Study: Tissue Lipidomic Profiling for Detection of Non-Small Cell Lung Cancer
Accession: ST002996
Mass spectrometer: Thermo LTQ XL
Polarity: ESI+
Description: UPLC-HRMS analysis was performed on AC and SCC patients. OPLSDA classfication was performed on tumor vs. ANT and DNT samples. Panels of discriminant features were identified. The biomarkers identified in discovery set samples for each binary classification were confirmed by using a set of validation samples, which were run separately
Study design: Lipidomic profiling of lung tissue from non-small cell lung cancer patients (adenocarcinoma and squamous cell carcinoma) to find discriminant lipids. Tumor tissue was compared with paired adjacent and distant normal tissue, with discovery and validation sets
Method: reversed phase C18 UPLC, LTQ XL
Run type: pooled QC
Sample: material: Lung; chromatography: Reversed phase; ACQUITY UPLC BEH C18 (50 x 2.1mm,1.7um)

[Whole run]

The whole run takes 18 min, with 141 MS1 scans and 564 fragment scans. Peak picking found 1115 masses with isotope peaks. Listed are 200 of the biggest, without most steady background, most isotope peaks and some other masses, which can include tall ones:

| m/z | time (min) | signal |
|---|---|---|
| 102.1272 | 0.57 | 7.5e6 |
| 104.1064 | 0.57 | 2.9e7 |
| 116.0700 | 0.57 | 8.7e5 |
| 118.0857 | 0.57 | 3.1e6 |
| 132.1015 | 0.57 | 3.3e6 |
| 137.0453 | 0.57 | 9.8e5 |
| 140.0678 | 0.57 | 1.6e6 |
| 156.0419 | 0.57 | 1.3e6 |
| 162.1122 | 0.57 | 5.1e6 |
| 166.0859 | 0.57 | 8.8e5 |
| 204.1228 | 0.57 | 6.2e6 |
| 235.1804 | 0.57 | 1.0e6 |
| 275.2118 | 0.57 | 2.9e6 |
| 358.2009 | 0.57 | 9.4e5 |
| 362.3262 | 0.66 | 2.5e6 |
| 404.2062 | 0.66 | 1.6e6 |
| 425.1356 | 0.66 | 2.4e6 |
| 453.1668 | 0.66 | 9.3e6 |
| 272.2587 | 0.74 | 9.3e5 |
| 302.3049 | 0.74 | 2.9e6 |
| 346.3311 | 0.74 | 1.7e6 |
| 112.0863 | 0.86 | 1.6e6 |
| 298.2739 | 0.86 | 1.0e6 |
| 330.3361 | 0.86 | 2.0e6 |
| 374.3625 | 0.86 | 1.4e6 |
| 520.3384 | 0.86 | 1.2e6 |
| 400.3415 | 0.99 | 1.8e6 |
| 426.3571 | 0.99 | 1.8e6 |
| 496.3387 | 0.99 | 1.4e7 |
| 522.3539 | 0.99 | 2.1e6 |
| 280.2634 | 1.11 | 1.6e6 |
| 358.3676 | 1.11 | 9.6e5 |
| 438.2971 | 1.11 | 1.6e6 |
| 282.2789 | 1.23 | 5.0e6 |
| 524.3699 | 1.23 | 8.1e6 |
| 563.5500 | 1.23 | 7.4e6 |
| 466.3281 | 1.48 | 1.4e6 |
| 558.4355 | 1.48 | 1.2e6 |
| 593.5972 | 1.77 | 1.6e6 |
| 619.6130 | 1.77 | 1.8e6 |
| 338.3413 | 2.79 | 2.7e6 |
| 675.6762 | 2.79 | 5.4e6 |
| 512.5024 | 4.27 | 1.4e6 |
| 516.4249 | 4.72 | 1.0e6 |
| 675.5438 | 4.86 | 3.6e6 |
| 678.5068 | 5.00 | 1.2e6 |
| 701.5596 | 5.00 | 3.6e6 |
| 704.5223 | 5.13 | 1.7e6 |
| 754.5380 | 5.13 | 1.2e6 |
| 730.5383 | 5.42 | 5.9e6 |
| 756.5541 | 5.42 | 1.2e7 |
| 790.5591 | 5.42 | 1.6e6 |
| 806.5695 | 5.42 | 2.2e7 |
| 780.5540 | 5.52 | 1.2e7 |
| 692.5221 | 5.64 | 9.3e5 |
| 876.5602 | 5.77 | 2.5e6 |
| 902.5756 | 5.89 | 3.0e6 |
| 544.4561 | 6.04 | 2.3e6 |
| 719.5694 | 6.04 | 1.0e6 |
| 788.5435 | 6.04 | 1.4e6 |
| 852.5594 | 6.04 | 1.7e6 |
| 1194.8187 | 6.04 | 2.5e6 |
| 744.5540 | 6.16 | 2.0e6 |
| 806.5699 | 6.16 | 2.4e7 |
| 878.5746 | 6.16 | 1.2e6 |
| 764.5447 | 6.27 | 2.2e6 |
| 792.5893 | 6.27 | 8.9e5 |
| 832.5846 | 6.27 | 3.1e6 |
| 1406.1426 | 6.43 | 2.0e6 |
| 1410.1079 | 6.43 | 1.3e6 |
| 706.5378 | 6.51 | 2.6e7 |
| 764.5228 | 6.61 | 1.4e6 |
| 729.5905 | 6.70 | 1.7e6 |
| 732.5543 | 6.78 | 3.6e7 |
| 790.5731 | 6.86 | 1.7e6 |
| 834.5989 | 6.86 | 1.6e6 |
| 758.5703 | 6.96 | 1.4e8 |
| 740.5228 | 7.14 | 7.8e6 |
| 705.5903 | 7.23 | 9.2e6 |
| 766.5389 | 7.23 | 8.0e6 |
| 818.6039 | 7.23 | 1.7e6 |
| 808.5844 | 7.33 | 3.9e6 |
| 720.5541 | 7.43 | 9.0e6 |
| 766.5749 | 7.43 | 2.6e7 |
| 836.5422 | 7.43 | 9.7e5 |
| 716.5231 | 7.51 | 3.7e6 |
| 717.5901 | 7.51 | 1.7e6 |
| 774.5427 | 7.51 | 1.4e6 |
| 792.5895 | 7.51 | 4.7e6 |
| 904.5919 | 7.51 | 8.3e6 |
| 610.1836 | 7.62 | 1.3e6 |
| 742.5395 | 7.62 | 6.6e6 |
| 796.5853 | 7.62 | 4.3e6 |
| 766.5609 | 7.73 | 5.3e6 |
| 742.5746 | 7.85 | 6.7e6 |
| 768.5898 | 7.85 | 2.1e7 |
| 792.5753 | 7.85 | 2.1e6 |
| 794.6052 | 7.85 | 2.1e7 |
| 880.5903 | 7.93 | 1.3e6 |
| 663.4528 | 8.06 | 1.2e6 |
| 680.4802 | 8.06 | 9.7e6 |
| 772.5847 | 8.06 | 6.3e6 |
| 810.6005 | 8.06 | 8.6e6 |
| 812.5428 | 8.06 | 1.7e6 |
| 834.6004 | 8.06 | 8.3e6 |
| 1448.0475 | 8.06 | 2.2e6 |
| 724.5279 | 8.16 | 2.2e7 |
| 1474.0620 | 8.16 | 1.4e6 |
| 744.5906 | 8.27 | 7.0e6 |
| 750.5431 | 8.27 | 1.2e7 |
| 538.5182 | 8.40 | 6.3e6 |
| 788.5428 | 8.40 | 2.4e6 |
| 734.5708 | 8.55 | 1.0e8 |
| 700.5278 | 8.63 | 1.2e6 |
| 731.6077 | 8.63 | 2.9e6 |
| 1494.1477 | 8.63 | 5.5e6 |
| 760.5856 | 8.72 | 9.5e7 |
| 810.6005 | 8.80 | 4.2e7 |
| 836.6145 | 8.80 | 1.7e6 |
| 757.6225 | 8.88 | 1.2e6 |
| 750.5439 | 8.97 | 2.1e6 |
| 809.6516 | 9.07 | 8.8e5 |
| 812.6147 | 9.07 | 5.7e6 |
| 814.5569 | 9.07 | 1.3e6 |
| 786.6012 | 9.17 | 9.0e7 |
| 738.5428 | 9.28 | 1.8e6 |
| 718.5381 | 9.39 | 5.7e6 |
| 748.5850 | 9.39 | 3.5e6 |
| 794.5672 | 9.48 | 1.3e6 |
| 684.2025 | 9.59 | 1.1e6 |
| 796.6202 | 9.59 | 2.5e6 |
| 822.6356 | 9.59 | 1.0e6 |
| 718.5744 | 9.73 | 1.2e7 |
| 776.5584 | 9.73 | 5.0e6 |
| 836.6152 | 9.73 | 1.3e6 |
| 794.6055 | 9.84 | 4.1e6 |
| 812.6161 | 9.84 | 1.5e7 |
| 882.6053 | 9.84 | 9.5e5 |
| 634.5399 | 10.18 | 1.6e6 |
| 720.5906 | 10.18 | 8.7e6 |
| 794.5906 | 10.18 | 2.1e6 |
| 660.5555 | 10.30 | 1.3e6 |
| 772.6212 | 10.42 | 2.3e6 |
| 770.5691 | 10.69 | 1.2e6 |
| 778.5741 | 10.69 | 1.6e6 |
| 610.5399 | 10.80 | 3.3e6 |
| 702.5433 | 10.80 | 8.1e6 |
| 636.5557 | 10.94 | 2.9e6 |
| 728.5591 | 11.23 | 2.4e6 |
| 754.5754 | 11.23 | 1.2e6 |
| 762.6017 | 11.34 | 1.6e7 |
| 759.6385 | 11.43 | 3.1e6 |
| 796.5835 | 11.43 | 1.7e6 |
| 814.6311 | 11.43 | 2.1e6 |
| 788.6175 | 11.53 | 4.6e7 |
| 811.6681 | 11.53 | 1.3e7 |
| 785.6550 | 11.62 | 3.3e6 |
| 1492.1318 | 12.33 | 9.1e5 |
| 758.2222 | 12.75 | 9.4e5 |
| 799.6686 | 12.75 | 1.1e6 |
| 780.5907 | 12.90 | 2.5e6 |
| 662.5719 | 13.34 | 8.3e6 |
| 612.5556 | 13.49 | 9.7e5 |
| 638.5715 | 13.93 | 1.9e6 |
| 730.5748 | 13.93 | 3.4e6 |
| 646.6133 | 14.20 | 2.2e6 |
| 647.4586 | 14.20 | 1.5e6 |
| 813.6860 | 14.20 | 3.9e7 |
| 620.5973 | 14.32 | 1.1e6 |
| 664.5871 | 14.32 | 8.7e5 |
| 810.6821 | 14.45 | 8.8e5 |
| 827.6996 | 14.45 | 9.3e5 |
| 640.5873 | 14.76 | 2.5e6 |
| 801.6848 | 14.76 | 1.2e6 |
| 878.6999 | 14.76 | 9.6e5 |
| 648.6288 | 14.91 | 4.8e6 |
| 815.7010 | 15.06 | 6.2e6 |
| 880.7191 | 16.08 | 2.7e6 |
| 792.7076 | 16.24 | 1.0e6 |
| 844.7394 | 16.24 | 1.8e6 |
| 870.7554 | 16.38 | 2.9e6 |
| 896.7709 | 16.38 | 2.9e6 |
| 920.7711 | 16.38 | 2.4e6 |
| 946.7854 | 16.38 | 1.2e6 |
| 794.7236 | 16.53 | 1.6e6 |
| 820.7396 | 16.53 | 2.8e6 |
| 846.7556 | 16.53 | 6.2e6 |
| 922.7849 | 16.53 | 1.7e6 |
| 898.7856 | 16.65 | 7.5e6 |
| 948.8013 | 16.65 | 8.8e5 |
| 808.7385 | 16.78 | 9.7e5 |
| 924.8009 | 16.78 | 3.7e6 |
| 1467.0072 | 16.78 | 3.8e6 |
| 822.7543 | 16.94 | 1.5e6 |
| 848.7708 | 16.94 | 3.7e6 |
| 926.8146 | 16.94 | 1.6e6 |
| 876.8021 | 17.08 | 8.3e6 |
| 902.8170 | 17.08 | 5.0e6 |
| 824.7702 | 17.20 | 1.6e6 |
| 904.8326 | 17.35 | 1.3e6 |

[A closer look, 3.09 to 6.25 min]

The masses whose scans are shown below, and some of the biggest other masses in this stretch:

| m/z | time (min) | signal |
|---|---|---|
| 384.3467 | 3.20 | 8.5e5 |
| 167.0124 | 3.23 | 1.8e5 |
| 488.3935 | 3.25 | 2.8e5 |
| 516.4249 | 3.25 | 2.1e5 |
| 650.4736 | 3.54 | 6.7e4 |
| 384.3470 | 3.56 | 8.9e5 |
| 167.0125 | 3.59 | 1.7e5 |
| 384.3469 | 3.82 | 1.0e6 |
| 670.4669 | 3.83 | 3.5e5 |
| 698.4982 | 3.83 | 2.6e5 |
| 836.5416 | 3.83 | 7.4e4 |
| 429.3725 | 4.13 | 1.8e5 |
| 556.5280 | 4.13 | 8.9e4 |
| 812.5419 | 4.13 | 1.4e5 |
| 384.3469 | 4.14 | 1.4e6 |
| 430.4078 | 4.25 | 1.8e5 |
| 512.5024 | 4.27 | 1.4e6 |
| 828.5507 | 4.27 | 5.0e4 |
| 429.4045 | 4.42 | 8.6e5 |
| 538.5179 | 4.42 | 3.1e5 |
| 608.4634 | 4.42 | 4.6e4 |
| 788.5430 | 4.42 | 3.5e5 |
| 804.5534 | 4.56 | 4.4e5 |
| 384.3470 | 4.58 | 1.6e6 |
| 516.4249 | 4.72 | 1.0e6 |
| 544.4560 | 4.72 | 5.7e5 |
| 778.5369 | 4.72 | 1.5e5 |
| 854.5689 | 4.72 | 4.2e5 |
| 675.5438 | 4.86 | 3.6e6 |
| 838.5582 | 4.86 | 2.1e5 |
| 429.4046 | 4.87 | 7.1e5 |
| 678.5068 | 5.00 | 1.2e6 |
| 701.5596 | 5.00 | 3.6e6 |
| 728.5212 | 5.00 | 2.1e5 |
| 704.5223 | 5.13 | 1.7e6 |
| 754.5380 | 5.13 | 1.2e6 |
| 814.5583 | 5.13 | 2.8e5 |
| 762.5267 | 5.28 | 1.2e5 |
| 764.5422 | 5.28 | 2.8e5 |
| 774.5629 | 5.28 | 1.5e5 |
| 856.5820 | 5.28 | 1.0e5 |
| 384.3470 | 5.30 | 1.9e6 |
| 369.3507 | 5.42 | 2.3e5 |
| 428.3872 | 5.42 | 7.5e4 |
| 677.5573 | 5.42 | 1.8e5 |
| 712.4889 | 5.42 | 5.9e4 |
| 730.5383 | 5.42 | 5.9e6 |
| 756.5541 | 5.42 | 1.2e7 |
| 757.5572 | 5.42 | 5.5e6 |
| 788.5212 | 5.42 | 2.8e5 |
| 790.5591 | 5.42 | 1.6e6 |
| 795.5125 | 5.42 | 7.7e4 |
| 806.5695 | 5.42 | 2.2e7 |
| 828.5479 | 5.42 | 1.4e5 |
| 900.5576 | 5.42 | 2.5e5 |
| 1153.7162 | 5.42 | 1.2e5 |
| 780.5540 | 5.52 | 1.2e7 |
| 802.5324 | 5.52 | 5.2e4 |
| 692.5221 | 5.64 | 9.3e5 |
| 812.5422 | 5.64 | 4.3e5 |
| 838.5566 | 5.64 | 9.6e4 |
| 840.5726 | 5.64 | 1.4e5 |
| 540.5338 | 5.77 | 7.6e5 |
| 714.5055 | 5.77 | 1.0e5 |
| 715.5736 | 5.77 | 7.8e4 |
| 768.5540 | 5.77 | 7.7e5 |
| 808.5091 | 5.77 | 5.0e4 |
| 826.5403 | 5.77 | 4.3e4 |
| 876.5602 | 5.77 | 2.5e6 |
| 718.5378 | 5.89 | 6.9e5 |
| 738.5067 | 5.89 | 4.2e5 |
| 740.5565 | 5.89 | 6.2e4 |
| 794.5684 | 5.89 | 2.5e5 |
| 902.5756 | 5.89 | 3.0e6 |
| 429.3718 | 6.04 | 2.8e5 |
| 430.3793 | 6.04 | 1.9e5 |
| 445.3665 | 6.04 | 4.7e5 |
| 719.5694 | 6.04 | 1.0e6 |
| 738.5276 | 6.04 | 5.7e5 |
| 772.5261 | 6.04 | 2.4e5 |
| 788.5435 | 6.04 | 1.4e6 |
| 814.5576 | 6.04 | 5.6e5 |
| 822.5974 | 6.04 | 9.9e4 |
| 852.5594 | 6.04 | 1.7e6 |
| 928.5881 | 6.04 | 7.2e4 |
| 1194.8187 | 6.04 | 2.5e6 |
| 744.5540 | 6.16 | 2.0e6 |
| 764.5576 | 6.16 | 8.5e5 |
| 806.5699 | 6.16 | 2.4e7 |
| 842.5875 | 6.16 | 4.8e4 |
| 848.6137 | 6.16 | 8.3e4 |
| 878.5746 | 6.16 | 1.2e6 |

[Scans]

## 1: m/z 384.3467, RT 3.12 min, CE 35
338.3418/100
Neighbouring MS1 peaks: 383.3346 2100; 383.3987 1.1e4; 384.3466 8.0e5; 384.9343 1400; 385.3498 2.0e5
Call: Best ion formula, uncertain: C23H46NO3+. This scan alone may not settle the call. Confidence 0.76.
Peak assignments:
338.3418 C22H44NO+ (loss of CH2O2)

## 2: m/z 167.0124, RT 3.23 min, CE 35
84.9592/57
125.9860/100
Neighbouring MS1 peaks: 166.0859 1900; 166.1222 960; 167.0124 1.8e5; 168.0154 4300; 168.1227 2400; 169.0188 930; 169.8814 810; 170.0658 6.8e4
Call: Reads as calcium adduct ion (CaC5H7N2O2+). Confidence 0.87.

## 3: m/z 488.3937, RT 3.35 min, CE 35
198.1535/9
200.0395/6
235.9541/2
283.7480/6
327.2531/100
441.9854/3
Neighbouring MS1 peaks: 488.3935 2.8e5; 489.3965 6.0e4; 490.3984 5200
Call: Best ion formula, uncertain: C27H54NO6+.
Peak assignments:
327.2531 C19H35O4+

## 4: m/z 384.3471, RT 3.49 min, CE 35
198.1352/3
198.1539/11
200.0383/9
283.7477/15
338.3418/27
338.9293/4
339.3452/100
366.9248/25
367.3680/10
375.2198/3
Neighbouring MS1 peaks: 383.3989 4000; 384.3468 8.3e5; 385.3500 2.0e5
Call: Likely formula C23H45NO3 ([M+H]+, ion C23H46NO3+). Some main peaks are unassigned, so the spectrum may be mixed.

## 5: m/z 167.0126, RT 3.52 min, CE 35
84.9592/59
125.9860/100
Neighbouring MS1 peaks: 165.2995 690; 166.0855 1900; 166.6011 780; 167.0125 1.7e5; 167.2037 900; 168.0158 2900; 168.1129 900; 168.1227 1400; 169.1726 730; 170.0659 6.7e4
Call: Reads as calcium adduct ion (CaC5H7N2O2+). This scan alone may not settle the call. Confidence 0.85.

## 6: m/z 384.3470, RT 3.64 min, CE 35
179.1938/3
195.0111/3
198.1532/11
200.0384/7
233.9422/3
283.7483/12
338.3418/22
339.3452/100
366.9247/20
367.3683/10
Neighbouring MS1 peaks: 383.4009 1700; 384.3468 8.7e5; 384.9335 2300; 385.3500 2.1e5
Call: Likely formula C23H45NO3 ([M+H]+, ion C23H46NO3+). Some main peaks are unassigned, so the spectrum may be mixed.

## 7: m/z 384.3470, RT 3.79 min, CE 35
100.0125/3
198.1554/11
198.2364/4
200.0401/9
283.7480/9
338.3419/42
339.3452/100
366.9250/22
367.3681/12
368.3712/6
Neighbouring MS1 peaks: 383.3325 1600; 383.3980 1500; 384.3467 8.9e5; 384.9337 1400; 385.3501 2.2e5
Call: Best ion formula, uncertain: C23H46NO3+. Some main peaks are unassigned, so the spectrum may be mixed.

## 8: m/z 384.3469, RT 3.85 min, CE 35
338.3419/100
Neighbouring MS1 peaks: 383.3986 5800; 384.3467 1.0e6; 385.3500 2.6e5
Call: Best ion formula, uncertain: C23H46NO3+. This scan alone may not settle the call. Confidence 0.81.
Peak assignments:
338.3419 C22H44NO+ (loss of CH2O2)

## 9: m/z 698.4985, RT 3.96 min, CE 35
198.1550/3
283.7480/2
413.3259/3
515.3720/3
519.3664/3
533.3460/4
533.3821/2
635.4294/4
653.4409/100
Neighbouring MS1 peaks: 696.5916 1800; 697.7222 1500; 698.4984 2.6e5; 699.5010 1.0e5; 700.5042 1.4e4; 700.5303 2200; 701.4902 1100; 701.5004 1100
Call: Losses from the precursor: C2H7N to 653.4409. Tentative formulas, best first: C42H68NO7+ 0.81. Top candidate: [M+H]+ of C42H67NO7. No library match.

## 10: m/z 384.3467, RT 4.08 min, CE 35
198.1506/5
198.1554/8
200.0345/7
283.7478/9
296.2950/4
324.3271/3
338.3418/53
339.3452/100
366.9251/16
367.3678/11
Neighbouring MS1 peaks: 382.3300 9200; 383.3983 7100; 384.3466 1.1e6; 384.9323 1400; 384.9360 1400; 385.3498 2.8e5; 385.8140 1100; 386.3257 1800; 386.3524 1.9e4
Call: Composition C23H46NO3+; not identified further. Some main peaks are unassigned, so the spectrum may be mixed.

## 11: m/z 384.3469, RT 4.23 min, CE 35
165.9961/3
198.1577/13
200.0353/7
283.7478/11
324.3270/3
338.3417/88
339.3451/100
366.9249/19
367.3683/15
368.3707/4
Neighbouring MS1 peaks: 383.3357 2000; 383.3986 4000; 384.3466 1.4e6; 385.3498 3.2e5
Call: Best ion formula, uncertain: C23H46NO3+. Some main peaks are unassigned, so the spectrum may be mixed.

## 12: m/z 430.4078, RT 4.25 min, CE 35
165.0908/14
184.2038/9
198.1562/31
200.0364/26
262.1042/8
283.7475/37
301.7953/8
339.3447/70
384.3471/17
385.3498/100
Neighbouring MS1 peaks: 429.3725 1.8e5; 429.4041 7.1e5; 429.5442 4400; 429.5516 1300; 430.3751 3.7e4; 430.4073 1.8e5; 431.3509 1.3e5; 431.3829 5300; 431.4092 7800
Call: Losses from the precursor: C2H7N to 385.3498, C3H9NO2 to 339.3447. No confident formula. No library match.

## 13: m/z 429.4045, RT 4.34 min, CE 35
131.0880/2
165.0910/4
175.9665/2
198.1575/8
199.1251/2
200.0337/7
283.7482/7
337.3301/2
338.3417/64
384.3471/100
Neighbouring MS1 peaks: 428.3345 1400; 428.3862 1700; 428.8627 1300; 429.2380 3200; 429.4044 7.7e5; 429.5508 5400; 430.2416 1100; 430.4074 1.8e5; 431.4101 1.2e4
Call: Losses from the precursor: C2H7N to 384.3471, C3H9NO2 to 338.3417. Tentative formulas, best first: C25H53N2O3+ 0.59. Top candidate: [M+H]+ of C25H52N2O3. If C25H53N2O3+: fragments: 384.3471 C23H46NO3+, 338.3417 C22H44NO+, 165.0910 C10H13O2+. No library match.

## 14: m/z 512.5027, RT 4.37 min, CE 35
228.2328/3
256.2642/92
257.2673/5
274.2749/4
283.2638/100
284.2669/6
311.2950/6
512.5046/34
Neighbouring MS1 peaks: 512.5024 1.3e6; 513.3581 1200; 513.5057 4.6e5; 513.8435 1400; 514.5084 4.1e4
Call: Composition C32H66NO3+; not identified further. Confidence 0.94.
Peak assignments:
256.2642 C16H34NO+
283.2638 C18H35O2+
311.2950 C20H39O2+
512.5046 precursor

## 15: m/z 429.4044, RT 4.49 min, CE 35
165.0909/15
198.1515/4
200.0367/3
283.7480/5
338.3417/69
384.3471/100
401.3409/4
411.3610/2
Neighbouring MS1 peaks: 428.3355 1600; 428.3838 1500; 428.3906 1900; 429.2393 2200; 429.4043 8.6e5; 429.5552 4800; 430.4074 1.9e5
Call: Losses from the precursor: C2H7N to 384.3471, C3H9NO2 to 338.3417. Tentative formulas, best first: C25H53N2O3+ 0.73. Top candidate: [M+H]+ of C25H52N2O3. If C25H53N2O3+: fragment formulas: 384.3471 C23H46NO3+, 338.3417 C22H44NO+, 165.0909 C10H13O2+. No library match.

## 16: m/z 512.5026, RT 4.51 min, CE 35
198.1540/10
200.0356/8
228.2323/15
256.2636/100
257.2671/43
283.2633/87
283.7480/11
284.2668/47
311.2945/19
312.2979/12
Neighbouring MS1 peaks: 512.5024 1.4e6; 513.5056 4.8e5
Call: Composition C32H66NO3+; not identified further. This scan alone may not settle the call. Confidence 0.97.
Peak assignments:
228.2323 C14H30NO+
256.2636 C16H34NO+
283.2633 C18H35O2+
311.2945 C20H39O2+

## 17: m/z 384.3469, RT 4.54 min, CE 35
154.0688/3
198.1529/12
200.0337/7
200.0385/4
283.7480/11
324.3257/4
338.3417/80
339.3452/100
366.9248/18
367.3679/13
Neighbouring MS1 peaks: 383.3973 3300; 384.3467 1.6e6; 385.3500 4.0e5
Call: Composition C23H46NO3+; not identified further. Some main peaks are unassigned, so the spectrum may be mixed.

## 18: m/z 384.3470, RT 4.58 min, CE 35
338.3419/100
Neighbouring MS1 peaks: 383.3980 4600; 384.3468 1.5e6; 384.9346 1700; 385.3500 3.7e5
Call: Composition C23H46NO3+; not identified further. This scan alone may not settle the call. Confidence 0.90.
Peak assignments:
338.3419 C22H44NO+ (loss of CH2O2)

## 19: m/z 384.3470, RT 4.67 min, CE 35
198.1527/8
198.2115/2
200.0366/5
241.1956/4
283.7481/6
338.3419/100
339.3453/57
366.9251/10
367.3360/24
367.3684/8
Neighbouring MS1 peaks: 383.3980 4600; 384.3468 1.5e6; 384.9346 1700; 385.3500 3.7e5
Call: Composition C23H46NO3+; not identified further. Confidence 0.98.
Peak assignments:
338.3419 C22H44NO+ (loss of CH2O2)

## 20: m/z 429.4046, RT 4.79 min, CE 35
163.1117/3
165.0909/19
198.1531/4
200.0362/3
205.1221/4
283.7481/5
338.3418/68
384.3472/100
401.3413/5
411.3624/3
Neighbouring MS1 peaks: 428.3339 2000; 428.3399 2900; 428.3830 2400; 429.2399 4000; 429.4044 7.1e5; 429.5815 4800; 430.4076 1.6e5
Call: Losses from the precursor: C2H7N to 384.3472, C3H9NO2 to 338.3418. Tentative formulas, best first: C25H53N2O3+ 0.89. Top candidate: [M+H]+ of C25H52N2O3. If C25H53N2O3+: fragment formulas: 384.3472 C23H46NO3+, 338.3418 C22H44NO+, 165.0909 C10H13O2+. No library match.

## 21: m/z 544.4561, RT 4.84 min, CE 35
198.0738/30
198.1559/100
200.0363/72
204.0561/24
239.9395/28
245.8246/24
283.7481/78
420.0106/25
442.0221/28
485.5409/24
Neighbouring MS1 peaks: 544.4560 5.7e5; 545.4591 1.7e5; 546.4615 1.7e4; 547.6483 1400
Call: Best ion formula, uncertain: C31H62NO6+. This scan alone may not settle the call. Some main peaks are unassigned, so the spectrum may be mixed.

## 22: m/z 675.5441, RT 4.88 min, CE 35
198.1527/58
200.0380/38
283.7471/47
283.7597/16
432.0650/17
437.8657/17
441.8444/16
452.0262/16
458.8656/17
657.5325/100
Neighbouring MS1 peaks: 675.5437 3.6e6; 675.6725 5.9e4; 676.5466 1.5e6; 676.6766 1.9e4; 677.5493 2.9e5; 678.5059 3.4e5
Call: Best ion formula, uncertain: C37H76N2O6P+. Some main peaks are unassigned, so the spectrum may be mixed.

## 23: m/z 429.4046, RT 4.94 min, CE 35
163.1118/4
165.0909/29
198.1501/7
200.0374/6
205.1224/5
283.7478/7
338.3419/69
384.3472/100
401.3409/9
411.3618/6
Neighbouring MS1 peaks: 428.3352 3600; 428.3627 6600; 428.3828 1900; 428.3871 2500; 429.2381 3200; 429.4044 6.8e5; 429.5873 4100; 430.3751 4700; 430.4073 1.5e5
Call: Losses from the precursor: C2H7N to 384.3472, C3H9NO2 to 338.3419. Tentative formulas, best first: C25H53N2O3+ 0.79. Top candidate: [M+H]+ of C25H52N2O3. If C25H53N2O3+: assigned product ions: 384.3472 C23H46NO3+, 338.3419 C22H44NO+, 165.0909 C10H13O2+, 163.1118 C11H15O+. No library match.

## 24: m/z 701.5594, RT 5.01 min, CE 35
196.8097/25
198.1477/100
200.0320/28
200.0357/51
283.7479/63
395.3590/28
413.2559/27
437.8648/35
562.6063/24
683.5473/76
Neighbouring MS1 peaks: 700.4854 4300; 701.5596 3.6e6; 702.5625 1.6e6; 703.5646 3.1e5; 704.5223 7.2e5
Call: Composition C39H78N2O6P+; not identified further. This scan alone may not settle the call. Some main peaks are unassigned, so the spectrum may be mixed.

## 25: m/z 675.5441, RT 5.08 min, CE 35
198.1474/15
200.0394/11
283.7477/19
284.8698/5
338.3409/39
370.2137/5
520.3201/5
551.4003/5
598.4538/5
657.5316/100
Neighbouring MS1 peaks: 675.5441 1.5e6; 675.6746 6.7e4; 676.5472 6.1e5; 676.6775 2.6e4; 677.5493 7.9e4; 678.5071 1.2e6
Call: Best ion formula, uncertain: C37H76N2O6P+. Confidence 0.70.
Peak assignments:
338.3409 C22H44NO+
370.2137 C19H33NO4P+
657.5316 C37H74N2O5P+ (loss of H2O)

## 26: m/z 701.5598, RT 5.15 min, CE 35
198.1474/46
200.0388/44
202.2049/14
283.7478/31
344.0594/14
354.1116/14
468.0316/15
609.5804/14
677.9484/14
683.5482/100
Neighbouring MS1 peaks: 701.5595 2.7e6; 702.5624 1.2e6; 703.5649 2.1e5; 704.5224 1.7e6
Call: Composition C39H78N2O6P+; not identified further. This scan alone may not settle the call.

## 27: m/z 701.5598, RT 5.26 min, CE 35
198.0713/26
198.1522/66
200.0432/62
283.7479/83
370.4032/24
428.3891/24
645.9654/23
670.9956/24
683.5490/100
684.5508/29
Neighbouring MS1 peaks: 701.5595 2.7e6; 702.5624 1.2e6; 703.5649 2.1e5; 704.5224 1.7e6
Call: Composition C39H78N2O6P+; not identified further. This scan alone may not settle the call.

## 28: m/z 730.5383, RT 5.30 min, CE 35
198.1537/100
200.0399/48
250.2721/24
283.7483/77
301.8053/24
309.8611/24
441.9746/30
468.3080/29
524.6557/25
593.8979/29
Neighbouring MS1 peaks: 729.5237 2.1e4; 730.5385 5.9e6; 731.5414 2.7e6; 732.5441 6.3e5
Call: Best ion formula, uncertain: C40H77NO8P+. Some main peaks are unassigned, so the spectrum may be mixed.

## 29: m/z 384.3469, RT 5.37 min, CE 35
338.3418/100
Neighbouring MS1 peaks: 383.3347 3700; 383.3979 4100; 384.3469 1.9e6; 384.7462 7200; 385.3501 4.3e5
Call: Composition C23H46NO3+; not identified further. Confidence 0.99.
Peak assignments:
338.3418 C22H44NO+ (loss of CH2O2)

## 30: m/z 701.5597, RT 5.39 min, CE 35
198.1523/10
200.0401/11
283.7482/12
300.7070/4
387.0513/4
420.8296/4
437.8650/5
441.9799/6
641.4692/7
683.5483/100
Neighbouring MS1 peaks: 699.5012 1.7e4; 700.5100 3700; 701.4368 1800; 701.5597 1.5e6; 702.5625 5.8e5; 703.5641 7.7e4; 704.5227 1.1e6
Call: Likely formula C39H77N2O6P ([M+H]+, ion C39H78N2O6P+). Confidence 0.93. Class: Sphingolipids. This scan alone may not settle the call.
Peak assignments:
683.5483 C39H76N2O5P+ (loss of H2O)

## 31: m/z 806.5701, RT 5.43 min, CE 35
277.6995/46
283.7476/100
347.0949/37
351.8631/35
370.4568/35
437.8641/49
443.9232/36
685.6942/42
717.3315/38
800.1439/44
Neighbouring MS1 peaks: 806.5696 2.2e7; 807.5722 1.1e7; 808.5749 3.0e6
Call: Composition C46H81NO8P+; not identified further. This scan alone may not settle the call. Some main peaks are unassigned, so the spectrum may be mixed.

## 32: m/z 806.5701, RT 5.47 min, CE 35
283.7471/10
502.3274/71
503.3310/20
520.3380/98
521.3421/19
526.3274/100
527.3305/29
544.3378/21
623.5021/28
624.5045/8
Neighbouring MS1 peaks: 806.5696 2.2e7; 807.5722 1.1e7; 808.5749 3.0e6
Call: Best ion formula, uncertain: C46H81NO8P+. Confidence 0.59. Class: Glycerophospholipids.
Peak assignments:
502.3274 C26H49NO6P+
520.3380 C26H51NO7P+
526.3274 C28H49NO6P+
544.3378 C28H51NO7P+

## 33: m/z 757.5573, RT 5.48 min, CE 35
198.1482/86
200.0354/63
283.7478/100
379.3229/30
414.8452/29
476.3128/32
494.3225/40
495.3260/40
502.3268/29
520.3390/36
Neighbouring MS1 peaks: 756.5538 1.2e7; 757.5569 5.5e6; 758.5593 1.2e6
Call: Best ion formula, uncertain: C42H79NO8P+. The selected precursor is its M+1 isotope peak.

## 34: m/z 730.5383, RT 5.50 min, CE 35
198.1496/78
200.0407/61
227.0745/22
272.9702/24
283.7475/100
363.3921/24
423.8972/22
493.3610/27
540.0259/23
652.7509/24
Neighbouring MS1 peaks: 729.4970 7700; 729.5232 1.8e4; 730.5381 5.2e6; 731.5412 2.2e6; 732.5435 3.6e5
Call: Best ion formula, uncertain: C40H77NO8P+. Some main peaks are unassigned, so the spectrum may be mixed.

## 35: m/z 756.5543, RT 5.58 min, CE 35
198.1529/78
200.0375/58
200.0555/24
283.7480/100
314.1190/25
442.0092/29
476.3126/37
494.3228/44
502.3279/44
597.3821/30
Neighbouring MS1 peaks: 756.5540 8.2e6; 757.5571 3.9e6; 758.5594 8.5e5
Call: Best ion formula, uncertain: C42H79NO8P+.

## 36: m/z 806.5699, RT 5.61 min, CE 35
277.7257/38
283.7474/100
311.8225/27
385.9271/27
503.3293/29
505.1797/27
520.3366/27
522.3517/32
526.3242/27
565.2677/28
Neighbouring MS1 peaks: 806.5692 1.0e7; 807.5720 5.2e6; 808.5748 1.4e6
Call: Best ion formula, uncertain: C46H81NO8P+. Some main peaks are unassigned, so the spectrum may be mixed.

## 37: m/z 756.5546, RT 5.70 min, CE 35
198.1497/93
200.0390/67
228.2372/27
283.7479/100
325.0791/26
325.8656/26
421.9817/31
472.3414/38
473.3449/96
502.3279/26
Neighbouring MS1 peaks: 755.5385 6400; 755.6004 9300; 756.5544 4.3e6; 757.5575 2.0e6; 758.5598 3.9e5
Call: Composition C42H79NO8P+; not identified further. This scan alone may not settle the call.

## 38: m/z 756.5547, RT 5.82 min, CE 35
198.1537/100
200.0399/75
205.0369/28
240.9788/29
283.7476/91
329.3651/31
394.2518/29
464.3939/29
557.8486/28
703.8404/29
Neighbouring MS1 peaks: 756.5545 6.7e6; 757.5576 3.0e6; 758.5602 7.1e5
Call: Composition C42H79NO8P+; not identified further. This scan alone may not settle the call.

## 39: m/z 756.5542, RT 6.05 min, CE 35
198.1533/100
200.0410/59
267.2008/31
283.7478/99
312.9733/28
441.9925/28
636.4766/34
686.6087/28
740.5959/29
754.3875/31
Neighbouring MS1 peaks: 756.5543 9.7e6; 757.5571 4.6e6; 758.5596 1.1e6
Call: Composition C42H79NO8P+; not identified further. This scan alone may not settle the call. Some main peaks are unassigned, so the spectrum may be mixed.

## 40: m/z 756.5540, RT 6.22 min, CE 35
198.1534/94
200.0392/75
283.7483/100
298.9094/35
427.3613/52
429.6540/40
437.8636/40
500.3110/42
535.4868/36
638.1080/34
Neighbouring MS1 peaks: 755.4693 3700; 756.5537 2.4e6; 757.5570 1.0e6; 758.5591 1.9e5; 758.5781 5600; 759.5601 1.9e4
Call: Best ion formula, uncertain: C42H79NO8P+. Some main peaks are unassigned, so the spectrum may be mixed.

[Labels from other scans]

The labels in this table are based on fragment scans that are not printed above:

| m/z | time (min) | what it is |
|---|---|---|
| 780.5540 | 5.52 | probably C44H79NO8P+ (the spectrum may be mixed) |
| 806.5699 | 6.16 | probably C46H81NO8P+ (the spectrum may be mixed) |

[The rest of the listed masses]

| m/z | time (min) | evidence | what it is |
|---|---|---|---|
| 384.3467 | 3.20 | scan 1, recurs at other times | tentatively C23H46NO3+ (perhaps background, or a peak's tail) |
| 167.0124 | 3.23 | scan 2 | probably a calcium adduct ion |
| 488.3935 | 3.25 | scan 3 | tentatively C27H54NO6+ |
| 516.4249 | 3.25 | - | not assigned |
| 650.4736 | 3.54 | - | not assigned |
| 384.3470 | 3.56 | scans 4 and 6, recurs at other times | probably C23H45NO3 [M+H]+ (the spectrum may be mixed) (perhaps background, or a peak's tail) |
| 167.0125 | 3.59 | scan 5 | probably a calcium adduct ion |
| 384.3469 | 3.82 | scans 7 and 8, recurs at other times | tentatively C23H46NO3+ (the spectrum may be mixed) (perhaps background, or a peak's tail) |
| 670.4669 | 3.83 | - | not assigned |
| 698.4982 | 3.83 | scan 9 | not assigned |
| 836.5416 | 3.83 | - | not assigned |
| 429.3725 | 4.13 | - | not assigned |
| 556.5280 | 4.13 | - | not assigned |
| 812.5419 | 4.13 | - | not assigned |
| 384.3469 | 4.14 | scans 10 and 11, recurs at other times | probably C23H46NO3+ (the spectrum may be mixed) (perhaps background, or a peak's tail) |
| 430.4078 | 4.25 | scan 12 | not assigned |
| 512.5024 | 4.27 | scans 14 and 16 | C32H66NO3+ |
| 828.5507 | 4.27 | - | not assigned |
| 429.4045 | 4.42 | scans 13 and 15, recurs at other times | not assigned (perhaps background, or a peak's tail) |
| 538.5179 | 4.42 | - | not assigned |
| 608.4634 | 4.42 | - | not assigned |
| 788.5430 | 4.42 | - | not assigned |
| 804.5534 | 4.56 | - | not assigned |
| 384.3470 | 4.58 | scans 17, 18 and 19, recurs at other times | probably C23H46NO3+ (the spectrum may be mixed) (perhaps background, or a peak's tail) |
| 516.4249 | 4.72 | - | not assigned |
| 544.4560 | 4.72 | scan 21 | tentatively C31H62NO6+ (the spectrum may be mixed) |
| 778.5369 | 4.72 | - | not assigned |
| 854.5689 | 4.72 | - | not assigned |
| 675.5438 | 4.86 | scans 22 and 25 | tentatively C37H76N2O6P+ (the spectrum may be mixed) |
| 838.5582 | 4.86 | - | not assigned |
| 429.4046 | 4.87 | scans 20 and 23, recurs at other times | not assigned (perhaps background, or a peak's tail) |
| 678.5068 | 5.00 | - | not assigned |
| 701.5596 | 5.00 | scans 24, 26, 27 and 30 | probably C39H77N2O6P [M+H]+ |
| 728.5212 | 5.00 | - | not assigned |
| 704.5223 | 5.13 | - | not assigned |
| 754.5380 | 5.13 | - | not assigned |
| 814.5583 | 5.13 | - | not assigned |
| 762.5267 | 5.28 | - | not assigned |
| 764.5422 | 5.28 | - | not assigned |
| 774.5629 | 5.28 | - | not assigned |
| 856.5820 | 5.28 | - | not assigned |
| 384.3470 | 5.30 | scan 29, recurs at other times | C23H46NO3+ (perhaps background, or a peak's tail) |
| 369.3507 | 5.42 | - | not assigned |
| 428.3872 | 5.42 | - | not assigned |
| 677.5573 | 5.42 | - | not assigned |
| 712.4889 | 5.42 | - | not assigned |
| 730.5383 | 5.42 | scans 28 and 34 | tentatively C40H77NO8P+ (the spectrum may be mixed) |
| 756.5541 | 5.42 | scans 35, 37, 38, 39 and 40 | tentatively C42H79NO8P+ |
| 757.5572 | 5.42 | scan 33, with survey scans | probably an isotope peak of 756.5541 |
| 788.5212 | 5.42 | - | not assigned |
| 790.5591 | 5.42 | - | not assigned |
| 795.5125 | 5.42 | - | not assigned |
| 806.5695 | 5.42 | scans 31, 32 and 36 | probably C46H81NO8P+ (the spectrum may be mixed) |
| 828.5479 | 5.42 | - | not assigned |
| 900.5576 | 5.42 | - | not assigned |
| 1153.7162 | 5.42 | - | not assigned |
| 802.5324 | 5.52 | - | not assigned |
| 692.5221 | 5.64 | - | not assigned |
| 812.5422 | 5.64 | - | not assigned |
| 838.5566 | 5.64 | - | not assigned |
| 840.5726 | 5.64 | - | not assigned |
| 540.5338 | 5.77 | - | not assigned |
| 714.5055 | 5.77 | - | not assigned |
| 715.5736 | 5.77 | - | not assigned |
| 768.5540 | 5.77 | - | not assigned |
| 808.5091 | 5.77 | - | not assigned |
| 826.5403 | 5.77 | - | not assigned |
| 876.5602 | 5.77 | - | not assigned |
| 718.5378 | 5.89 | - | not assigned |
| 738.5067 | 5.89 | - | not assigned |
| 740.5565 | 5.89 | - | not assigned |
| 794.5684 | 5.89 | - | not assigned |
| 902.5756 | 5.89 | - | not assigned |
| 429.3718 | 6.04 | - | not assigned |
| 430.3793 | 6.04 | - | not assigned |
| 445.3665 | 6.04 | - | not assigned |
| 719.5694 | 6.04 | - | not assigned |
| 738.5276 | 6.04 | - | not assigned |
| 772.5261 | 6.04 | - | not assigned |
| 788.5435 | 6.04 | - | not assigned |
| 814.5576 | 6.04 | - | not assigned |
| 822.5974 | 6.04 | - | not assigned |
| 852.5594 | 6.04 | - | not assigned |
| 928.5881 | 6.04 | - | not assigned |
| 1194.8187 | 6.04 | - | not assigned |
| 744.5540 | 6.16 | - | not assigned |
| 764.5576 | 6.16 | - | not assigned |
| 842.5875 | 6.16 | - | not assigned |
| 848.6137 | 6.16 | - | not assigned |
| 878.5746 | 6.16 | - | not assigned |